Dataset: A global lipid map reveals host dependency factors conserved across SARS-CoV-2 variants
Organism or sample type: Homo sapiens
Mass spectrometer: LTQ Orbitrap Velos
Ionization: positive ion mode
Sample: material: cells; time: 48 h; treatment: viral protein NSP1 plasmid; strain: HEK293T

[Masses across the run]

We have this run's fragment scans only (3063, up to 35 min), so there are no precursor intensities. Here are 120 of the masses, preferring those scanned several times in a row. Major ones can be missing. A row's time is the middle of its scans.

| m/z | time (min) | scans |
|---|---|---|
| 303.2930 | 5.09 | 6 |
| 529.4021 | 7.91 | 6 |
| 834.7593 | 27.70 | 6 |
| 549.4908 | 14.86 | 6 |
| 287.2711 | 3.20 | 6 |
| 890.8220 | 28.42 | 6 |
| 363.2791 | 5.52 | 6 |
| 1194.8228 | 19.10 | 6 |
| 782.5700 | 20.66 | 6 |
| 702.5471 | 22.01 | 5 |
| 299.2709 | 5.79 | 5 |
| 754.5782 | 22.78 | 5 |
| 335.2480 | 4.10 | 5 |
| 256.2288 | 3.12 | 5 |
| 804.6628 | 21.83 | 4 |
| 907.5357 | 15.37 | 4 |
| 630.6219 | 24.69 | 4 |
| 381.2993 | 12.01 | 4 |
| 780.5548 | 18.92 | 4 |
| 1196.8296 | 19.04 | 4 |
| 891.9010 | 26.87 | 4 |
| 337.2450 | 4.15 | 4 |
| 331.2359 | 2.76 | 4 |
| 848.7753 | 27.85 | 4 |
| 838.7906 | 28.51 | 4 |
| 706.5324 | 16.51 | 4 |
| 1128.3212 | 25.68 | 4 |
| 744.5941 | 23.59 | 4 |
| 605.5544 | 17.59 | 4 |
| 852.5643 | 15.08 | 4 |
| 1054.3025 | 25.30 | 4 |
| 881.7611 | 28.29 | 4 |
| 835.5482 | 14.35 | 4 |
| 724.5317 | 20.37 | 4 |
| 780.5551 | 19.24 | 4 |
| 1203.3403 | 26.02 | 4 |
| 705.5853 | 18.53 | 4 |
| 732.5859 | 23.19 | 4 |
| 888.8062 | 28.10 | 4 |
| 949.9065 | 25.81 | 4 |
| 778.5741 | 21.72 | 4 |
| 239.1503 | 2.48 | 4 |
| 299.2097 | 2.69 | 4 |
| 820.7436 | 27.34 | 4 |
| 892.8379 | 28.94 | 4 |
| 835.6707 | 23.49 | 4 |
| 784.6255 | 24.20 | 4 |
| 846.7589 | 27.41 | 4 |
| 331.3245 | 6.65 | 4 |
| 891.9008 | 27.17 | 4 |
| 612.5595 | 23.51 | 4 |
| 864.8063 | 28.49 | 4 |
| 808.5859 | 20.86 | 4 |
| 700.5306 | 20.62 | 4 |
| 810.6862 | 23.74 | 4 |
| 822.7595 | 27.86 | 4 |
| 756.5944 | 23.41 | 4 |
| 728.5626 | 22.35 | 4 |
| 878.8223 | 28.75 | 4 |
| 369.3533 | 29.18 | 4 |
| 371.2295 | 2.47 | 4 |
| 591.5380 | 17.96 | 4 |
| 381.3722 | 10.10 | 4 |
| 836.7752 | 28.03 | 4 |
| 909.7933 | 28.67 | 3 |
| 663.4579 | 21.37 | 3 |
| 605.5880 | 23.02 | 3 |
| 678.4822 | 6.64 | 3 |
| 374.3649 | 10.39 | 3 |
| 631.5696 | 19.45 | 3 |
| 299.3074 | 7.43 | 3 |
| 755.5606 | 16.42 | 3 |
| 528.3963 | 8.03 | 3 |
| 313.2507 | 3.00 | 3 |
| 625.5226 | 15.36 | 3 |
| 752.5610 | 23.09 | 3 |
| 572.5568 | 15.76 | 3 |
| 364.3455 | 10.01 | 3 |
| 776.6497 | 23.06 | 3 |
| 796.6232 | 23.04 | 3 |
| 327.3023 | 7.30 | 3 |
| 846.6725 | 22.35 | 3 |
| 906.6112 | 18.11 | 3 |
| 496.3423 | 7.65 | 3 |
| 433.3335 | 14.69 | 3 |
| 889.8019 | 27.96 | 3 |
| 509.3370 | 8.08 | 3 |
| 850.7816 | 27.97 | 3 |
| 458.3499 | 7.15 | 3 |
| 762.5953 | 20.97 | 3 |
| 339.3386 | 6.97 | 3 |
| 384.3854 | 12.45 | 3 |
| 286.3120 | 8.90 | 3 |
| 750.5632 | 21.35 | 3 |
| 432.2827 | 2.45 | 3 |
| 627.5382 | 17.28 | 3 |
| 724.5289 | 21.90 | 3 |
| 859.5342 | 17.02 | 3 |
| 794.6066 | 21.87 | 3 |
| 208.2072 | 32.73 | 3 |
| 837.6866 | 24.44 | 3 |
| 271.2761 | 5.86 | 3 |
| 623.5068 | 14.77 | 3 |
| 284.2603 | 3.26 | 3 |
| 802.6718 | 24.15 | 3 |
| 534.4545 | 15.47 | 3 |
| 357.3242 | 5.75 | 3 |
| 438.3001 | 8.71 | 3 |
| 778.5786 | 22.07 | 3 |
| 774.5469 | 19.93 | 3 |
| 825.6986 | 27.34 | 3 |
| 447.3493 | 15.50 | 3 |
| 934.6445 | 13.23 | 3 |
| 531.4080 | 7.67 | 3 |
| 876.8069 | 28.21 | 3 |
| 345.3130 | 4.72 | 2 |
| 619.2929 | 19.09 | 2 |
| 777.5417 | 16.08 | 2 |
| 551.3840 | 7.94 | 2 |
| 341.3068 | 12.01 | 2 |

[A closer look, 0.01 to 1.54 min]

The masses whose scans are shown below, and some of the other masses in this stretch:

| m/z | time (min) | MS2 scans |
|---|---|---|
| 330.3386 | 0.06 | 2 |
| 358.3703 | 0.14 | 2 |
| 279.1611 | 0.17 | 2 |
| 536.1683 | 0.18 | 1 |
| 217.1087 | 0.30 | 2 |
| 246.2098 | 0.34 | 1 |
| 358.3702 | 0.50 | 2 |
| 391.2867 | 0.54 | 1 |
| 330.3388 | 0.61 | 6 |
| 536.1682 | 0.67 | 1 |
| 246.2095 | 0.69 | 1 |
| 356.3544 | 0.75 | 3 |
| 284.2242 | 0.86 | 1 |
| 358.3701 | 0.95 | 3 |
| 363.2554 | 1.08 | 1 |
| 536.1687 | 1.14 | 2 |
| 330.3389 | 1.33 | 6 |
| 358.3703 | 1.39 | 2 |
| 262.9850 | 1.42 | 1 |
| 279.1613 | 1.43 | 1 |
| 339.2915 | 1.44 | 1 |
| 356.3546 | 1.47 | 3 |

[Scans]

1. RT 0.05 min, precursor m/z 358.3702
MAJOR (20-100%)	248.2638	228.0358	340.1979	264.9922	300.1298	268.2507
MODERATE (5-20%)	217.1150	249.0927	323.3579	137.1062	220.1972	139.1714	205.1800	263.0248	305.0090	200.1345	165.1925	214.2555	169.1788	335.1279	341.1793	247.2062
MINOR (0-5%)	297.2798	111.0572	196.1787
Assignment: Best ion formula, uncertain: C22H48NO2+. This scan alone may not settle the call. Some main peaks are unassigned, so the spectrum may be mixed.

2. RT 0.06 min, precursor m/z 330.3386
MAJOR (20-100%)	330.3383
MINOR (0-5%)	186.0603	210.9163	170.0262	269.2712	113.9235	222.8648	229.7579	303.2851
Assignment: Best ion formula, uncertain: C20H44NO2+.

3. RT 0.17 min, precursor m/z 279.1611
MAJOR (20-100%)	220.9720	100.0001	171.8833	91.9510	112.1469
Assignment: Best ion formula, uncertain: C16H23O4+. This scan alone may not settle the call.

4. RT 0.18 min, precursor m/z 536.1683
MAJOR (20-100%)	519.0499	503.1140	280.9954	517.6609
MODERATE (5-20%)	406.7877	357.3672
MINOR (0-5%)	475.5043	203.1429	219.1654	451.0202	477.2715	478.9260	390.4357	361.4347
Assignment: Reads as siloxane background ion. This scan alone may not settle the call.

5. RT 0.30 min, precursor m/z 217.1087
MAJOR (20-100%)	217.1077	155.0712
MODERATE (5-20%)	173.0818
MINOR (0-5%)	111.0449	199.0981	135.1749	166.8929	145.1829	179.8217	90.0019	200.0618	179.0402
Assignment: Precursor loses H2O to 199.0981. Tentative formulas, best first: C10H17O5+, score 0.85. The first would be C10H16O5 as [M+H]+. If C10H17O5+: assigned product ions: 199.0981 C10H15O4+, 173.0818 C8H13O4+, 155.0712 C8H11O3+, 111.0449 C6H7O2+. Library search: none.

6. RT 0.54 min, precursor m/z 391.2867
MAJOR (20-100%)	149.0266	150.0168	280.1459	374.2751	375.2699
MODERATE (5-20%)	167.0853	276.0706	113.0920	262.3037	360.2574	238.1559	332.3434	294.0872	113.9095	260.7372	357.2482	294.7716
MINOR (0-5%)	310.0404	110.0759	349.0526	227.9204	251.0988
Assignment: Best ion formula, uncertain: C24H39O4+. This scan alone may not settle the call. Some main peaks are unassigned, so the spectrum may be mixed.

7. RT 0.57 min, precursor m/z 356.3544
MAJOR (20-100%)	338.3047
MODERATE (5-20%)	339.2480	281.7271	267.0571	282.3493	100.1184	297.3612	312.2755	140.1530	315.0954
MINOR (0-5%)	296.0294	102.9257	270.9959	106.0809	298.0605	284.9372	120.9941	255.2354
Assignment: Composition C22H46NO2+; not identified further. Some main peaks are unassigned, so the spectrum may be mixed.

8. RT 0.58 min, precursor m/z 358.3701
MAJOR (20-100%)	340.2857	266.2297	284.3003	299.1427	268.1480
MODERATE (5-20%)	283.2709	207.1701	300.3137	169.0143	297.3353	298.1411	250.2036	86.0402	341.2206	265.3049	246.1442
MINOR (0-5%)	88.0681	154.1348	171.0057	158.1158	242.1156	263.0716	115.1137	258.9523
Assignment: Best ion formula, uncertain: C22H48NO2+. Some main peaks are unassigned, so the spectrum may be mixed.

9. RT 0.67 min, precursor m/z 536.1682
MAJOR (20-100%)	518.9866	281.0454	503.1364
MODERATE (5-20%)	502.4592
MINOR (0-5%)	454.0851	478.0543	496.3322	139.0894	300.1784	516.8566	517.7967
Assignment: Reads as siloxane background ion. This scan alone may not settle the call.

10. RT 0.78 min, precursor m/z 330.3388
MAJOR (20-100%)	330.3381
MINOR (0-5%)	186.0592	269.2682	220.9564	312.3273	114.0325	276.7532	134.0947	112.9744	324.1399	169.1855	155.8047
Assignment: Best ion formula, uncertain: C20H44NO2+. This scan alone may not settle the call.

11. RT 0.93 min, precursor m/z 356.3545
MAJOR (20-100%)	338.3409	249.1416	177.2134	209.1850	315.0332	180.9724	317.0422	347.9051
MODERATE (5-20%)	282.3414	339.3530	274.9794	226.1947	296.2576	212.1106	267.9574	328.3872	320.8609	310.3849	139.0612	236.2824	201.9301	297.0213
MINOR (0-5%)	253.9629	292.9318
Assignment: Best ion formula, uncertain: C22H46NO2+. Some main peaks are unassigned, so the spectrum may be mixed.

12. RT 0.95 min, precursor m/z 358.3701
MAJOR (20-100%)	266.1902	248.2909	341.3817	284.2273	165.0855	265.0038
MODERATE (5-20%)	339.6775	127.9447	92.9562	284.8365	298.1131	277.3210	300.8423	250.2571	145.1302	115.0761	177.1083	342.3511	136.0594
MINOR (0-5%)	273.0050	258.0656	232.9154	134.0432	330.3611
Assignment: Best ion formula, uncertain: C22H48NO2+. Some main peaks are unassigned, so the spectrum may be mixed.

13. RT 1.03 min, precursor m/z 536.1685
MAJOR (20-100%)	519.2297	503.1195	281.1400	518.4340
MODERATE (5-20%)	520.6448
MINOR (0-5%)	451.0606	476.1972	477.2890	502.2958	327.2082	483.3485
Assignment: Reads as siloxane background ion. This scan alone may not settle the call.

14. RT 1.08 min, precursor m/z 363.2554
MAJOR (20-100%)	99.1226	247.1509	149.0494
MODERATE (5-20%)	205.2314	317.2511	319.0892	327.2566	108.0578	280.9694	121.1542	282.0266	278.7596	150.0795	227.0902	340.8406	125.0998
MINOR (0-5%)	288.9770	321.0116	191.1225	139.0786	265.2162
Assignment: Best ion formula, uncertain: C22H35O4+. This scan alone may not settle the call. Some main peaks are unassigned, so the spectrum may be mixed.

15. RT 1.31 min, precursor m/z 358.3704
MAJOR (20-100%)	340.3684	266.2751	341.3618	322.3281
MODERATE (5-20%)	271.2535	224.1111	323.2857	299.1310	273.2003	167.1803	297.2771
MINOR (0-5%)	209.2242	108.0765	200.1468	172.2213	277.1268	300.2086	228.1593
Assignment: Best ion formula, uncertain: C22H48NO2+. Some main peaks are unassigned, so the spectrum may be mixed.

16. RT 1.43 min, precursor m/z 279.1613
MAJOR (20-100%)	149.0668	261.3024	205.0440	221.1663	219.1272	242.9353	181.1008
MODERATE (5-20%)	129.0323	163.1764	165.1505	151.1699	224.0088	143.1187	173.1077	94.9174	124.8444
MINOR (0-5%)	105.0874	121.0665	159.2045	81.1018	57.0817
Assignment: Best ion formula, uncertain: C16H23O4+. This scan alone may not settle the call. Some main peaks are unassigned, so the spectrum may be mixed.

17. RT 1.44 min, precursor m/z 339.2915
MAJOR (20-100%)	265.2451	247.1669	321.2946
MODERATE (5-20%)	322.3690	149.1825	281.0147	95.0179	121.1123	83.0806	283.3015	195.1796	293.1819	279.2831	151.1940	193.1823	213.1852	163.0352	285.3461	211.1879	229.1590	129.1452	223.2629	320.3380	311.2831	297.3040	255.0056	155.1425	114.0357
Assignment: Best ion formula, uncertain: C21H39O3+. This scan alone may not settle the call. Some main peaks are unassigned, so the spectrum may be mixed.

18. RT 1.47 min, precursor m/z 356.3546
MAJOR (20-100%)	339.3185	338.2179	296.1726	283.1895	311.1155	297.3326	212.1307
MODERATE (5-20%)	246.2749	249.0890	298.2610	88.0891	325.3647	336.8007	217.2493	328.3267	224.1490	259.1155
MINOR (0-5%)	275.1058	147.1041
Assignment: Best ion formula, uncertain: C22H46NO2+. Some main peaks are unassigned, so the spectrum may be mixed.

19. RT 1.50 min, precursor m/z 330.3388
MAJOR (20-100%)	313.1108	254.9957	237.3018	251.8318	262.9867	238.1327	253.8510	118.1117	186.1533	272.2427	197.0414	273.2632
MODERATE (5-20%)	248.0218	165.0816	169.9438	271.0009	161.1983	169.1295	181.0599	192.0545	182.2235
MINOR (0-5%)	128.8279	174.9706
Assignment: Best ion formula, uncertain: C20H44NO2+. This scan alone may not settle the call. Some main peaks are unassigned, so the spectrum may be mixed.

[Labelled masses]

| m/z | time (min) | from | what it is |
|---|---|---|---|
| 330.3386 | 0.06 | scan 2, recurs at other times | tentatively C20H44NO2+ (perhaps background, or a peak's tail) |
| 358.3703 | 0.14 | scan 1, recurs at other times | tentatively C22H48NO2+ (the spectrum may be mixed) (perhaps background, or a peak's tail) |
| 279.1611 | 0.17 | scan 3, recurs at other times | tentatively C16H23O4+ (perhaps background, or a peak's tail) |
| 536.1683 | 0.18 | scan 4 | probably a siloxane background ion |
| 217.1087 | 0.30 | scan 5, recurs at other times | unknown (perhaps background, or a peak's tail) |
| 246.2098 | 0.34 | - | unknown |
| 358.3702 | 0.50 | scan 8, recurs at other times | tentatively C22H48NO2+ (the spectrum may be mixed) (perhaps background, or a peak's tail) |
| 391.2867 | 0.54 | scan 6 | tentatively C24H39O4+ (the spectrum may be mixed) |
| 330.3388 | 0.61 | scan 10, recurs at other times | tentatively C20H44NO2+ (perhaps background, or a peak's tail) |
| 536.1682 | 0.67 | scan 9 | probably a siloxane background ion |
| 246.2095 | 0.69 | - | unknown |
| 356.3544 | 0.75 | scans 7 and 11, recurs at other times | probably C22H46NO2+ (the spectrum may be mixed) (perhaps background, or a peak's tail) |
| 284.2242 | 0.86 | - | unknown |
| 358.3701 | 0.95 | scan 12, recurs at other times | tentatively C22H48NO2+ (the spectrum may be mixed) (perhaps background, or a peak's tail) |
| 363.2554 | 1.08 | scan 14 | tentatively C22H35O4+ (the spectrum may be mixed) |
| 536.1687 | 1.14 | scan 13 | probably a siloxane background ion |
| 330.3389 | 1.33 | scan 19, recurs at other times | tentatively C20H44NO2+ (the spectrum may be mixed) (perhaps background, or a peak's tail) |
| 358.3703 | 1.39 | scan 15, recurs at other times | tentatively C22H48NO2+ (the spectrum may be mixed) (perhaps background, or a peak's tail) |
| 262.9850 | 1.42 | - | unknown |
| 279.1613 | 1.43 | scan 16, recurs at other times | tentatively C16H23O4+ (the spectrum may be mixed) (perhaps background, or a peak's tail) |
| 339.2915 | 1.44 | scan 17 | tentatively C21H39O3+ (the spectrum may be mixed) |
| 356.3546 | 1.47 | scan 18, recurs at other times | tentatively C22H46NO2+ (the spectrum may be mixed) (perhaps background, or a peak's tail) |